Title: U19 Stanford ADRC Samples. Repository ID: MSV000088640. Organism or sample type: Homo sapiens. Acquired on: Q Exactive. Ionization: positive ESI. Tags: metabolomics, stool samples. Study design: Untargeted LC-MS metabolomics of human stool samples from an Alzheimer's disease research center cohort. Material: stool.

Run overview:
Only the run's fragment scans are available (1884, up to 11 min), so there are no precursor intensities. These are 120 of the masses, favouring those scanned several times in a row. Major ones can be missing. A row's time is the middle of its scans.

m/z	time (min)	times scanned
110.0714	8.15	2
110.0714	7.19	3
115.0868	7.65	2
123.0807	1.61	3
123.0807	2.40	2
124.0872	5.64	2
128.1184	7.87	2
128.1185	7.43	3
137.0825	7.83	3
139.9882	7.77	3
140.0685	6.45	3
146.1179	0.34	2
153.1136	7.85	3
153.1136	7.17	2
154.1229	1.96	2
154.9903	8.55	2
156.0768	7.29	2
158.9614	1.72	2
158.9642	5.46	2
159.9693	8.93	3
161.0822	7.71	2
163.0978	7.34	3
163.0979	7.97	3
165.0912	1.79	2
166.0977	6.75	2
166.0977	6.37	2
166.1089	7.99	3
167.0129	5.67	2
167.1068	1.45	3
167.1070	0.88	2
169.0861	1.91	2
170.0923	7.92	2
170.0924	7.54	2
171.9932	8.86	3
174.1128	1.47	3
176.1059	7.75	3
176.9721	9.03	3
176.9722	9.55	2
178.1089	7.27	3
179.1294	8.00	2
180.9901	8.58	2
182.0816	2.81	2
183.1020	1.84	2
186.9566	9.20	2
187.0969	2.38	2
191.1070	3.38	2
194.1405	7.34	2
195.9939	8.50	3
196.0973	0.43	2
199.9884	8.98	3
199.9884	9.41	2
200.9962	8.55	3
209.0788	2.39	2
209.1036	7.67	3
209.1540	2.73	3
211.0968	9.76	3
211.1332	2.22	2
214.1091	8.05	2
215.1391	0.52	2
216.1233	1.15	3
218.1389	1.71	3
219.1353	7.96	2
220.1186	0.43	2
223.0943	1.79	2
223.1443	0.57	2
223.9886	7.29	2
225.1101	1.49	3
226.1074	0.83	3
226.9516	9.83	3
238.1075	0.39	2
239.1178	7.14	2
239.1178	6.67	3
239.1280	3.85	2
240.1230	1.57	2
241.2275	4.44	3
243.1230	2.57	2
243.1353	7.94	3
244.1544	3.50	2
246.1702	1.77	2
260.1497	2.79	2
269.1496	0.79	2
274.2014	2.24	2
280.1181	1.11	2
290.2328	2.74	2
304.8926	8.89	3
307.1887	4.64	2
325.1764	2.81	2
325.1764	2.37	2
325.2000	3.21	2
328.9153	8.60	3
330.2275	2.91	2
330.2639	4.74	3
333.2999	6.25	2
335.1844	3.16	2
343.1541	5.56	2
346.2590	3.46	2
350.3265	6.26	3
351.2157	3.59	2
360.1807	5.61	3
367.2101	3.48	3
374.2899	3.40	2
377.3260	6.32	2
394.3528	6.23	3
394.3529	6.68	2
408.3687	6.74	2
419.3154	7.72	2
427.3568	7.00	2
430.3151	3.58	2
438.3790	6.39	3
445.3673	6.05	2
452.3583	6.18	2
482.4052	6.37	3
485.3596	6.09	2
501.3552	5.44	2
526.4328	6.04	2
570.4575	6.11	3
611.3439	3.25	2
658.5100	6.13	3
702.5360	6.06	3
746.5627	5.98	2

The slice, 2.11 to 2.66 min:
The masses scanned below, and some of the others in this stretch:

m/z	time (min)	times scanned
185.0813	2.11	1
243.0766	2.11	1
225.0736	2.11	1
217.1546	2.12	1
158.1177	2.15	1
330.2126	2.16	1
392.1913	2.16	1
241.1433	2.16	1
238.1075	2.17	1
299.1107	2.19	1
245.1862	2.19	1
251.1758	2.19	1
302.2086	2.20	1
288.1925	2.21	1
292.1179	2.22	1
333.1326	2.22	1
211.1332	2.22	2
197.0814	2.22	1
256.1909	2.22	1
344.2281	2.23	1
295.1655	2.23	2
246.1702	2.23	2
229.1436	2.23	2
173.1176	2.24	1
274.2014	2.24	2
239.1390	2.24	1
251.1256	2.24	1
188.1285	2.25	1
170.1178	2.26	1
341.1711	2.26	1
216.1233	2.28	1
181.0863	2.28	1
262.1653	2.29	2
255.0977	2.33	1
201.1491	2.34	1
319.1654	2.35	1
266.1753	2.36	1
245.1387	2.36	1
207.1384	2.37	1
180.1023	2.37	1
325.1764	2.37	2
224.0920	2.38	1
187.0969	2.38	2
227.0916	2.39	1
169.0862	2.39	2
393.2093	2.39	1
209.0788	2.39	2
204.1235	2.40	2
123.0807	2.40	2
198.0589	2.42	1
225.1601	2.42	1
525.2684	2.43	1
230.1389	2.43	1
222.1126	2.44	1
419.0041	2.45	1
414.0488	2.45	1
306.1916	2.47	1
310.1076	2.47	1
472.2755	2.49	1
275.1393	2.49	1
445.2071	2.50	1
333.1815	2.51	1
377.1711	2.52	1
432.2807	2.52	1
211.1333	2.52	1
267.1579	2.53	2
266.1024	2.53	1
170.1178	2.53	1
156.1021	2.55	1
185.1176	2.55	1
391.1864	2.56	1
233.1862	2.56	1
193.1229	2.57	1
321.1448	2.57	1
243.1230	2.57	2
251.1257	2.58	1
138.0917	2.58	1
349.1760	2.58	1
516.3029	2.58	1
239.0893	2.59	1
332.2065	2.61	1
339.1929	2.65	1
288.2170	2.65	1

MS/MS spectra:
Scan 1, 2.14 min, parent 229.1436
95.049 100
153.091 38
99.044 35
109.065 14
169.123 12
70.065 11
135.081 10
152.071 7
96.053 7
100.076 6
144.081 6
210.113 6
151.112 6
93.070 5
Losses from the precursor: C2H4O2 to 169.123. Small ions: 169.123 C10H17O2+, 151.112 C10H15O+, 144.081 C10H10N+, 109.065 C7H9O+, 99.044 C5H7O2+, 95.049 C6H7O+, 93.070 C7H9+, 70.065 C4H8N+.

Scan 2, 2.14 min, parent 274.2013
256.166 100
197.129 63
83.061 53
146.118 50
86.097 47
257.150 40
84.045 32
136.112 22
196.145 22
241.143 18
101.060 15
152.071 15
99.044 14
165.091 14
Tentative composition C14H28NO4+. This scan alone may not settle the call.

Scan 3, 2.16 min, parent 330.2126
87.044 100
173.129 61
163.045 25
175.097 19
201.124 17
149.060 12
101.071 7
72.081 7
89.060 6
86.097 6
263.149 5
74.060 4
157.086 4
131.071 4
Small ions: 173.129 C8H17N2O2+, 101.071 C4H9N2O+, 89.060 C4H9O2+, 87.044 C4H7O2+, 86.097 C5H12N+, 72.081 C4H10N+.

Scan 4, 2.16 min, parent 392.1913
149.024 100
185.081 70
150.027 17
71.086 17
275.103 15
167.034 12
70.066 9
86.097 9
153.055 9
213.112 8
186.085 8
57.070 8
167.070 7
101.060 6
Tentative composition C17H30NO9+.
Peak formulas, by exact mass:
  57.070 C4H9+
  71.086 C5H11+
  101.060 C5H9O2+
  149.024 C8H5O3+
  153.055 C8H9O3+
  167.034 C8H7O4+
  167.070 C9H11O3+
  185.081 C9H13O4+
  213.112 C11H17O4+

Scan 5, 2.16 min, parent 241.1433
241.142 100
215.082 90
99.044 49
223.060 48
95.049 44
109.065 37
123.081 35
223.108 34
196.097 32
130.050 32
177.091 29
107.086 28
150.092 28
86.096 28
Small ions: 123.081 C8H11O+, 109.065 C7H9O+, 107.086 C8H11+, 99.044 C5H7O2+, 95.049 C6H7O+, 86.096 C5H12N+. Often a marker: 86.096 (leucine or isoleucine immonium); isomers are possible.

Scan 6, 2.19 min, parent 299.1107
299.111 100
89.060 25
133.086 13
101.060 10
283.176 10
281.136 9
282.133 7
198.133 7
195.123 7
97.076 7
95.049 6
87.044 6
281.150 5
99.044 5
Small ions: 133.086 C6H13O3+, 101.060 C5H9O2+, 99.044 C5H7O2+, 97.076 C5H9N2+, 95.049 C6H7O+, 89.060 C4H9O2+, 87.044 C4H7O2+. Often a marker: 133.086 (polyethylene glycol unit), 89.060 (polyethylene glycol unit); isomers are possible.

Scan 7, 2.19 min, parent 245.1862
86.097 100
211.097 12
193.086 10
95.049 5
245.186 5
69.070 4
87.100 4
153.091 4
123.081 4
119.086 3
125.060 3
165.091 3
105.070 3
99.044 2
[M+H]+ of C12H24N2O3; a weak lead is Leucylleucine, CC(C)CC(N)C(=O)NC(CC(C)C)C(=O)O or something close to it. Likely class: Carboxylic acids and derivatives.
Peak formulas, by exact mass:
  69.070 C5H9+
  86.097 C5H12N+
  95.049 C6H7O+
  153.091 C9H13O2+
  245.186 precursor

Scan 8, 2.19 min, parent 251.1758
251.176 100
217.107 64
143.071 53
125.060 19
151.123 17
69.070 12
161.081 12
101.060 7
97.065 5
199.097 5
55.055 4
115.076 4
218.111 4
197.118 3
Tentative composition C14H23N2O2+. This scan alone may not settle the call.

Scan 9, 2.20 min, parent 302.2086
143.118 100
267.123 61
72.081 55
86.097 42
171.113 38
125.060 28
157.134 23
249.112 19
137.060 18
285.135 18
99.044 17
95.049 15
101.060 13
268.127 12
Likely formula C14H27N3O4 ([M+H]+, ion C14H28N3O4+). This scan alone may not settle the call.
Peak formulas, by exact mass:
  72.081 C4H10N+
  86.097 C5H12N+
  95.049 C6H7O+
  99.044 C5H7O2+
  101.060 C5H9O2+
  125.060 C7H9O2+
  137.060 C8H9O2+
  143.118 C7H15N2O+
  157.134 C8H17N2O+
  171.113 C8H15N2O2+

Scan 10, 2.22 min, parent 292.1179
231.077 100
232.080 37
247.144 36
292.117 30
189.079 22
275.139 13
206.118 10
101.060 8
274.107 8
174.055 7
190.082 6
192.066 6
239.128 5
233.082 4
Losses from the precursor: C3H2O3 to 206.118. Small ions: 101.060 C5H9O2+.

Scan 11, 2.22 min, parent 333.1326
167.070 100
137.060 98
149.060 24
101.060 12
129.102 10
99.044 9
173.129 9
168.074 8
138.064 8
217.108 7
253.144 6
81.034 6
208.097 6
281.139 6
The ion at 167.070 would be the monomer if this is a proton-bound dimer. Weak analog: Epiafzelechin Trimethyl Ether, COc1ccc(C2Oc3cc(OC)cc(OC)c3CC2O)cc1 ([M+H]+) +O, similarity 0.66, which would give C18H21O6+. Small ions: 173.129 C8H17N2O2+, 137.060 C8H9O2+, 129.102 C6H13N2O+, 101.060 C5H9O2+, 99.044 C5H7O2+, 81.034 C5H5O+.

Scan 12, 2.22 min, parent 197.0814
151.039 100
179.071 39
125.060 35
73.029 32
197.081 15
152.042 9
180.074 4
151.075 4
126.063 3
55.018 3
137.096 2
[M+H]+ of C10H12O4; best candidate, uncertain: beta-Hydroxypropiovanillone, COc1cc(C(=O)CCO)ccc1O. Likely class: Organooxygen compounds.
Peak formulas, by exact mass:
  73.029 C3H5O2+
  125.060 C7H9O2+ (loss of C3H4O2)
  151.039 C8H7O3+ (loss of C2H6O)
  179.071 C10H11O3+ (loss of H2O)
  197.081 precursor
Ranked candidates for C10H12O4 [M+H]+:
  57% beta-Hydroxypropiovanillone, COc1cc(C(=O)CCO)ccc1O
  3% 3-hydroxy-1-(3-hydroxy-4-methoxyphenyl)propan-1-one, COc1ccc(C(=O)CCO)cc1O
  40% other

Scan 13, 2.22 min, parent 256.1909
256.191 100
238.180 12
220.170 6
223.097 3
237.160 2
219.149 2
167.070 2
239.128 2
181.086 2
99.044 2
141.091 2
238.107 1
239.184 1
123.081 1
Composition C14H26NO3+; not identified further.
Peak formulas, by exact mass:
  99.044 C5H7O2+
  123.081 C8H11O+
  141.091 C8H13O2+
  220.170 C14H22NO+ (loss of 2 H2O)
  238.180 C14H24NO2+ (loss of H2O)
  256.191 precursor

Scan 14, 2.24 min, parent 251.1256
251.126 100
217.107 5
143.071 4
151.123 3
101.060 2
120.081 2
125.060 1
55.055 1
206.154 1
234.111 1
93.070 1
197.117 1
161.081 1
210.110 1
Small ions: 143.071 C7H11O3+, 125.060 C7H9O2+, 120.081 C8H10N+, 101.060 C5H9O2+, 93.070 C7H9+, 55.055 C4H7+. Often a marker: 120.081 (phenylalanine immonium); isomers are possible.

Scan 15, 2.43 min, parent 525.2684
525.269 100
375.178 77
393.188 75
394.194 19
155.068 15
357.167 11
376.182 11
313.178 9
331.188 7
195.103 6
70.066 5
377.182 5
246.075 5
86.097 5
Tentative composition C25H42NaO10+.
Peak formulas, by exact mass:
  155.068 C6H12NaO3+
  195.103 C11H15O3+
  313.178 C18H26NaO3+
  331.188 C18H28NaO4+
  375.178 C19H28NaO6+
  393.188 C19H30NaO7+
  525.269 precursor

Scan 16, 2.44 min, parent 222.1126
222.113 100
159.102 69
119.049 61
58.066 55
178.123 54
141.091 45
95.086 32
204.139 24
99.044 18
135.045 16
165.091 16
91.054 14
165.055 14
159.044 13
Composition C12H16NO3+; not identified further.
Peak formulas, by exact mass:
  58.066 C3H8N+
  91.054 C7H7+
  95.086 C7H11+
  99.044 C5H7O2+
  119.049 C8H7O+
  135.045 C8H7O2+ (loss of C4H9NO)
  141.091 C8H13O2+ (loss of C4H3NO)
  159.044 C10H7O2+
  165.055 C9H9O3+ (loss of C3H7N)
  165.091 C10H13O2+ (loss of C2H3NO)
  178.123 C11H16NO+ (loss of CO2)
  222.113 precursor

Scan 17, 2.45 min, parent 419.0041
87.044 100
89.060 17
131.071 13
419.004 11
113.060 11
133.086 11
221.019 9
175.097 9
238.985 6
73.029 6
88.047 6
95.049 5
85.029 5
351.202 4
Likely Sucralose, OCC1OC(OC2(CCl)OC(CCl)C(O)C2O)C(O)C(O)C1Cl or a close isomer (C12H19Cl3O8, [M+Na]+).
Peak formulas, by exact mass:
  73.029 C3H5O2+
  85.029 C4H5O2+
  87.044 C4H7O2+
  89.060 C4H9O2+
  95.049 C6H7O+
  113.060 C6H9O2+
  131.071 C6H11O3+
  133.086 C6H13O3+
  175.097 C8H15O4+
  221.019 C6H11ClNaO5+
  238.985 C6H10Cl2NaO4+
  419.004 precursor
Ranked candidates for C12H19Cl3O8 [M+Na]+:
  22% Sucralose, OCC1OC(OC2(CCl)OC(CCl)C(O)C2O)C(O)C(O)C1Cl
  10% OCC1(OC2OC(CCl)C(Cl)C(O)C2O)OC(CCl)C(O)C1O
  8% OCC1OC(CCl)(OC2OC(CCl)C(Cl)C(O)C2O)C(O)C1O
  7% OC1C(CCl)OC(OC2(CCl)OC(CCl)C(O)C2O)C(O)C1O
  53% other

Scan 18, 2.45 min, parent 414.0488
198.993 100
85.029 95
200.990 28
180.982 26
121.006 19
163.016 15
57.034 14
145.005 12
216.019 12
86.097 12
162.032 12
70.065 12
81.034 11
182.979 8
Appears at about the same time as scan 17, and together they fit one molecule, C12H19Cl3O8, as [M+Na]+ there and [M+NH4]+ here. Likely Sucralose, OCC1OC(OC2(CCl)OC(CCl)C(O)C2O)C(O)C(O)C1Cl or a close isomer (C12H19Cl3O8, [M+NH4]+). Likely class: Organooxygen compounds.
Peak formulas, by exact mass:
  57.034 C3H5O+
  81.034 C5H5O+
  85.029 C4H5O2+
  121.006 C4H6ClO2+
  145.005 C6H6ClO2+
  162.032 C6H9ClNO2+
  163.016 C6H8ClO3+
  180.982 C6H7Cl2O2+
  198.993 C6H9Cl2O3+
  216.019 C6H12Cl2NO3+
Ranked candidates for C12H19Cl3O8 [M+NH4]+:
  45% Sucralose, OCC1OC(OC2(CCl)OC(CCl)C(O)C2O)C(O)C(O)C1Cl
  8% OCC1OC(CCl)(OC2OC(CCl)C(Cl)C(O)C2O)C(O)C1O
  6% OC1C(CCl)OC(OC2(CCl)OC(CCl)C(O)C2O)C(O)C1O
  5% OCC1(OC2OC(CCl)C(Cl)C(O)C2O)OC(CCl)C(O)C1O
  36% other

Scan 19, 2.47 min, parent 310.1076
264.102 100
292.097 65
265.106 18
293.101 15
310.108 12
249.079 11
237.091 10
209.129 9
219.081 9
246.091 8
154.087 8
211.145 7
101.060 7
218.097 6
Likely formula C18H15NO4 ([M+H]+, ion C18H16NO4+).
Peak formulas, by exact mass:
  101.060 C5H9O2+
  218.097 C16H12N+ (loss of C2H4O4)
  219.081 C16H11O+ (loss of C2H5NO3)
  237.091 C16H13O2+ (loss of C2H3NO2)
  246.091 C17H12NO+ (loss of CH2O2 + H2O)
  249.079 C16H11NO2+•
  264.102 C17H14NO2+ (loss of CH2O2)
  292.097 C18H14NO3+ (loss of H2O)
  310.108 precursor

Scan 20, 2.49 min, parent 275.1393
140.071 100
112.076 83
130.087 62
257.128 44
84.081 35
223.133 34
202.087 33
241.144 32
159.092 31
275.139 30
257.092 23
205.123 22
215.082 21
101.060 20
Likely formula C15H18N2O3 ([M+H]+, ion C15H19N2O3+). This scan alone may not settle the call.
Peak formulas, by exact mass:
  84.081 C5H10N+
  101.060 C5H9O2+
  112.076 C6H10NO+
  130.087 C6H12NO2+
  140.071 C7H10NO2+
  159.092 C10H11N2+
  202.087 C12H12NO2+ (loss of C3H7NO)
  205.123 C13H17O2+ (loss of C2H2N2O)
  215.082 C12H11N2O2+ (loss of C3H8O)
  257.128 C15H17N2O2+ (loss of H2O)
  275.139 precursor

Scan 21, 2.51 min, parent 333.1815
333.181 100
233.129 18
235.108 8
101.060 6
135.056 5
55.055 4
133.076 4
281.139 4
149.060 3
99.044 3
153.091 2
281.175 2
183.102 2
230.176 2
Likely formula C18H24N2O4 ([M+H]+, ion C18H25N2O4+). This scan alone may not settle the call.
Peak formulas, by exact mass:
  55.055 C4H7+
  99.044 C5H7O2+
  101.060 C5H9O2+
  133.076 C8H9N2+
  135.056 C7H7N2O+
  149.060 C9H9O2+
  153.091 C9H13O2+
  183.102 C10H15O3+
  233.129 C13H17N2O2+
  235.108 C12H15N2O3+ (loss of C6H10O)
  333.181 precursor

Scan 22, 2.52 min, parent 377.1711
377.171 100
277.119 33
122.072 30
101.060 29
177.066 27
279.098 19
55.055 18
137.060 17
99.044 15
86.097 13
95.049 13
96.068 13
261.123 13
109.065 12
Small ions: 122.072 C6H8N3+, 109.065 C7H9O+, 101.060 C5H9O2+, 99.044 C5H7O2+, 95.049 C6H7O+, 86.097 C5H12N+, 55.055 C4H7+. Often a marker: 86.097 (leucine or isoleucine immonium); isomers are possible.

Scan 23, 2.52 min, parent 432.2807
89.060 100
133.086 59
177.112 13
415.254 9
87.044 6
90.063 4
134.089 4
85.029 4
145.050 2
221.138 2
[M+NH4]+ of C18H38O10, probably Nonaethylene glycol, OCCOCCOCCOCCOCCOCCOCCOCCOCCO. Likely class: Organooxygen compounds.
Peak formulas, by exact mass:
  87.044 C4H7O2+
  89.060 C4H9O2+ (*CCOCCO)
  133.086 C6H13O3+ (*CCOCCOCCO)
  177.112 C8H17O4+ (*CCOCCOCCOCCO)
  415.254 C18H39O10+ (loss of NH3)
Ranked candidates for C18H38O10 [M+NH4]+:
  87% Nonaethylene glycol, OCCOCCOCCOCCOCCOCCOCCOCCOCCO
  13% other

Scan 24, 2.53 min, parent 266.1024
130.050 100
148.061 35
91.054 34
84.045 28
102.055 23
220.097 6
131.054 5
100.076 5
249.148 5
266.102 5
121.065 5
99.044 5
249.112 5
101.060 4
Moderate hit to N-Phenylacetylglutamic acid, O=C(O)CCC(NC(=O)Cc1ccccc1)C(=O)O; C13H15NO5 as [M+H]+. The formula is firmer than the structure.
Peak formulas, by exact mass:
  84.045 C4H6NO+
  91.054 C7H7+
  102.055 C4H8NO2+
  130.050 C5H8NO3+
  148.061 C5H10NO4+
  220.097 C12H14NO3+ (loss of CH2O2)
  266.102 precursor

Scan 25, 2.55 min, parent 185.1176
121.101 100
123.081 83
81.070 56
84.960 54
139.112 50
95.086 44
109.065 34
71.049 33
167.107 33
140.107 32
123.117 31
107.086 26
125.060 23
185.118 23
Losses from the precursor: H2O to 167.107, CH2O2 to 139.112, CH2O2 + H2O to 121.101. Small ions: 140.107 C8H14NO+, 139.112 C9H15O+, 125.060 C7H9O2+, 123.117 C9H15+, 123.081 C8H11O+, 121.101 C9H13+, 109.065 C7H9O+, 107.086 C8H11+, 95.086 C7H11+, 81.070 C6H9+, 71.049 C4H7O+.

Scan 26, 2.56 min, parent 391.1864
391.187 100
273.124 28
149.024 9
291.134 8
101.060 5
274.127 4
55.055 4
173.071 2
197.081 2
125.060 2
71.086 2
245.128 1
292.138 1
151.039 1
Ranked ion formulas (unconfirmed): C20H27N2O6+ 0.67. Under C20H27N2O6+: assigned product ions: 291.134 C15H19N2O4+, 273.124 C15H17N2O3+, 245.128 C14H17N2O2+, 197.081 C10H13O4+, 173.071 C10H9N2O+, 151.039 C8H7O3+, 149.024 C8H5O3+, 125.060 C7H9O2+, 101.060 C5H9O2+, 71.086 C5H11+, 55.055 C4H7+.

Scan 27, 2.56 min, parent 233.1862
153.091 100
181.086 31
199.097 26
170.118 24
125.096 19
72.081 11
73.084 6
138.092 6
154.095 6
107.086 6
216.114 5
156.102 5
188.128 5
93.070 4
Tentative composition C11H25N2O3+. This ion alone may not settle the call. Much of the strong signal is not assigned to this ion.

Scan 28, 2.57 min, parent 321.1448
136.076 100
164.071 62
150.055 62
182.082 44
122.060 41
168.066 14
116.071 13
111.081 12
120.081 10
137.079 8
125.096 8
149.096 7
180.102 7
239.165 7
Likely formula C16H20N2O5 ([M+H]+, ion C16H21N2O5+). This scan alone may not settle the call.
Peak formulas, by exact mass:
  111.081 C7H11O+
  116.071 C5H10NO2+
  120.081 C8H10N+
  122.060 C7H8NO+
  125.096 C8H13O+
  136.076 C8H10NO+
  149.096 C10H13O+
  150.055 C8H8NO2+
  164.071 C9H10NO2+
  168.066 C8H10NO3+
  180.102 C10H14NO2+
  182.082 C9H12NO3+

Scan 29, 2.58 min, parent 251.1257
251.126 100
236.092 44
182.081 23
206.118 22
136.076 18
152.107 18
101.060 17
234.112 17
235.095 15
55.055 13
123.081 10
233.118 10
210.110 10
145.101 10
Tentative composition C12H20NaO4+. This scan alone may not settle the call.

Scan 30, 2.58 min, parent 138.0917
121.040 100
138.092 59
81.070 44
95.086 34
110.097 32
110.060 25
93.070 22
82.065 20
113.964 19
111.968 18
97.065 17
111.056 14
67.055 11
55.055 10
Tentative composition C8H12NO+.
Peak formulas, by exact mass:
  55.055 C4H7+ (loss of C4H5NO)
  67.055 C5H7+ (loss of C3H5NO)
  81.070 C6H9+ (loss of C2H3NO)
  82.065 C5H8N+ (loss of C3H4O)
  93.070 C7H9+ (loss of CH3NO)
  95.086 C7H11+ (loss of HNCO)
  97.065 C6H9O+ (loss of C2H3N)
  110.060 C6H8NO+ (loss of C2H4)
  110.097 C7H12N+ (loss of CO)
  138.092 precursor

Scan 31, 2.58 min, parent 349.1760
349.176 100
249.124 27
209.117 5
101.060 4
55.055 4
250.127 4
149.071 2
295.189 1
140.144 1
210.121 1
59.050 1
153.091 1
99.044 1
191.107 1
Likely formula C18H24N2O5 ([M+H]+, ion C18H25N2O5+). This scan alone may not settle the call.
Peak formulas, by exact mass:
  55.055 C4H7+
  101.060 C5H9O2+
  140.144 C9H18N+
  149.071 C8H9N2O+
  209.117 C12H17O3+
  249.124 C13H17N2O3+
  349.176 precursor

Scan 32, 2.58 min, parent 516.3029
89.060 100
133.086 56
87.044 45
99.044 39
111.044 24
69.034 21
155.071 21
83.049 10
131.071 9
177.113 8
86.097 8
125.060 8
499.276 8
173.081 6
Tentative composition C22H46NO12+.
Peak formulas, by exact mass:
  69.034 C4H5O+
  83.049 C5H7O+
  87.044 C4H7O2+
  89.060 C4H9O2+
  99.044 C5H7O2+
  111.044 C6H7O2+
  125.060 C7H9O2+
  131.071 C6H11O3+
  133.086 C6H13O3+
  155.071 C8H11O3+
  173.081 C8H13O4+
  177.113 C8H17O4+
  499.276 C22H43O12+ (loss of NH3)
Ranked candidates for C22H42O12 [M+NH4]+:
  28% OCCOCCOCCOCCOC1COC2C(OCCOCCOCCOCCO)COC12
  6% O=C(CCCCC(=O)OCCOCCOCCOCCO)OCCOCCOCCOCCO
  3% OCCOCCOCCOCCOCCOC1COC2C(OCCOCCOCCO)COC12 (in silico)
  63% other

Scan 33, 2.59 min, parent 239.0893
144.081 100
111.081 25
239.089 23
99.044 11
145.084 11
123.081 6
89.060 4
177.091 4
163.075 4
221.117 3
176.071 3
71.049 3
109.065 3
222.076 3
Tentative composition C10H16NaO5+. This ion alone may not settle the call. Much of the strong signal is not assigned to this ion.

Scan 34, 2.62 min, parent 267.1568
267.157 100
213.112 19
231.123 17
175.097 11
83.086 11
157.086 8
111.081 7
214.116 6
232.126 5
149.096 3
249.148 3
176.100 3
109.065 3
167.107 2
Likely formula C13H24O4 ([M+Na]+, ion C13H24NaO4+).

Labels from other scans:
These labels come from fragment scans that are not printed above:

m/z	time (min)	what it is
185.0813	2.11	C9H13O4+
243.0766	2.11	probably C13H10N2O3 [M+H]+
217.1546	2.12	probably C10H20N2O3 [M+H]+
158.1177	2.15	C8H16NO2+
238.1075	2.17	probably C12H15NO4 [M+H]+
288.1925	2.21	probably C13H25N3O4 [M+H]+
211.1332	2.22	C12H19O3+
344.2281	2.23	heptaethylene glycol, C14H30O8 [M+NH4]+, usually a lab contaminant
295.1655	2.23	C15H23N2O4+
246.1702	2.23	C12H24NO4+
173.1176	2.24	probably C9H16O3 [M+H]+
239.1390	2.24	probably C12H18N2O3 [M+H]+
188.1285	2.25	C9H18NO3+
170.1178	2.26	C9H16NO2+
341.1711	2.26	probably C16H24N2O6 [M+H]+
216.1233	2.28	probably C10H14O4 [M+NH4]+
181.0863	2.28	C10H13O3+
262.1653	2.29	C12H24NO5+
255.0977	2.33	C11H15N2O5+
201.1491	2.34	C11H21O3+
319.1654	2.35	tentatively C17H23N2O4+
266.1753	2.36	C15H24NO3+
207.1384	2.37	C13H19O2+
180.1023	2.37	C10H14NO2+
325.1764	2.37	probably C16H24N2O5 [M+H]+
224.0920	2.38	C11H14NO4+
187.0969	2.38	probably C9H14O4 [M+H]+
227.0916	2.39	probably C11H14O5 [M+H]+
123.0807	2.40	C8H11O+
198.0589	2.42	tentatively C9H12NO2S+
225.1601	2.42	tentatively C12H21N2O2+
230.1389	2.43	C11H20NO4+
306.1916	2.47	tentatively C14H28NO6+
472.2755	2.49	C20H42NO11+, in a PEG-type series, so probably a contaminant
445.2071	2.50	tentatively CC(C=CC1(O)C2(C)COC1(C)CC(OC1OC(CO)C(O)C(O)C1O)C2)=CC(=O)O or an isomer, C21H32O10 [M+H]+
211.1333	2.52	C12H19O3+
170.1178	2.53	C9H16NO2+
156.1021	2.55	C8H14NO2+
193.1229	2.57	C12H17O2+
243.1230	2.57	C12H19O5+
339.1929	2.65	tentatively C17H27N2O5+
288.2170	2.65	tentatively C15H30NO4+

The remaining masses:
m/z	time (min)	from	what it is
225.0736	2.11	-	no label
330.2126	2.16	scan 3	no label
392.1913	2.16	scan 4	tentatively C17H30NO9+
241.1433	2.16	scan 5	no label
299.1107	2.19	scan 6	no label
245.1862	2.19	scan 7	tentatively Leucylleucine or an isomer, C12H24N2O3 [M+H]+
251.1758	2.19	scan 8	tentatively C14H23N2O2+
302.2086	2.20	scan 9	probably C14H27N3O4 [M+H]+
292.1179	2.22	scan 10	no label
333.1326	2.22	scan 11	no label
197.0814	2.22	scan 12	tentatively beta-Hydroxypropiovanillone, C10H12O4 [M+H]+
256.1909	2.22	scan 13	C14H26NO3+
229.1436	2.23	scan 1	no label
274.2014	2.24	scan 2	tentatively C14H28NO4+
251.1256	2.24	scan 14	no label
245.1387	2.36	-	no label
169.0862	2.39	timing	probably [M+H-H2O]+ of the molecule that gives 187.0969 (C9H14O4)
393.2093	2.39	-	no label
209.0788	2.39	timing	probably [M+Na]+ of the molecule that gives 187.0969 (C9H14O4)
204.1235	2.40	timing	probably [M+NH4]+ of the molecule that gives 187.0969 (C9H14O4)
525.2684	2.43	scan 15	tentatively C25H42NaO10+
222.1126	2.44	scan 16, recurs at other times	C12H16NO3+ (perhaps background, or a peak's tail)
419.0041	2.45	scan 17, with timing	probably [M+Na]+ of the molecule that gives 414.0488 (likely Sucralose or an isomer)
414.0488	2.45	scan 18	likely Sucralose or an isomer, C12H19Cl3O8 [M+NH4]+
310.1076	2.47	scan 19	probably C18H15NO4 [M+H]+
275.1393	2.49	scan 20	probably C15H18N2O3 [M+H]+
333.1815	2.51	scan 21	probably C18H24N2O4 [M+H]+
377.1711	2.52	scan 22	no label
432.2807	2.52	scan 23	likely Nonaethylene glycol, C18H38O10 [M+NH4]+, usually a lab contaminant
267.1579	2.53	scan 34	probably C13H24O4 [M+Na]+
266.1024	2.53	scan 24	tentatively N-Phenylacetylglutamic acid or an isomer, C13H15NO5 [M+H]+
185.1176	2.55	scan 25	no label
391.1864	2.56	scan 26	no label
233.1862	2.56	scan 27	tentatively C11H25N2O3+ (the spectrum may be mixed)
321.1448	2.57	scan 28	probably C16H20N2O5 [M+H]+
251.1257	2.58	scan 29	tentatively C12H20NaO4+
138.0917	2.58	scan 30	tentatively C8H12NO+
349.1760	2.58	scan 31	probably C18H24N2O5 [M+H]+
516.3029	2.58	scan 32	tentatively C22H46NO12+, in a PEG-type series, so probably a contaminant
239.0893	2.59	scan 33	tentatively C10H16NaO5+ (the spectrum may be mixed)
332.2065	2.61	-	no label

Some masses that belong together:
- At 2.38 min, 4 masses probably come from one molecule, C9H14O4: 187.0969 [M+H]+, 209.0788 [M+Na]+, 204.1235 [M+NH4]+ and 169.0862 [M+H-H2O]+.
- At 2.45 min, 2 masses probably come from one molecule, likely Sucralose or an isomer (C12H19Cl3O8): 414.0488 [M+NH4]+ and 419.0041 [M+Na]+.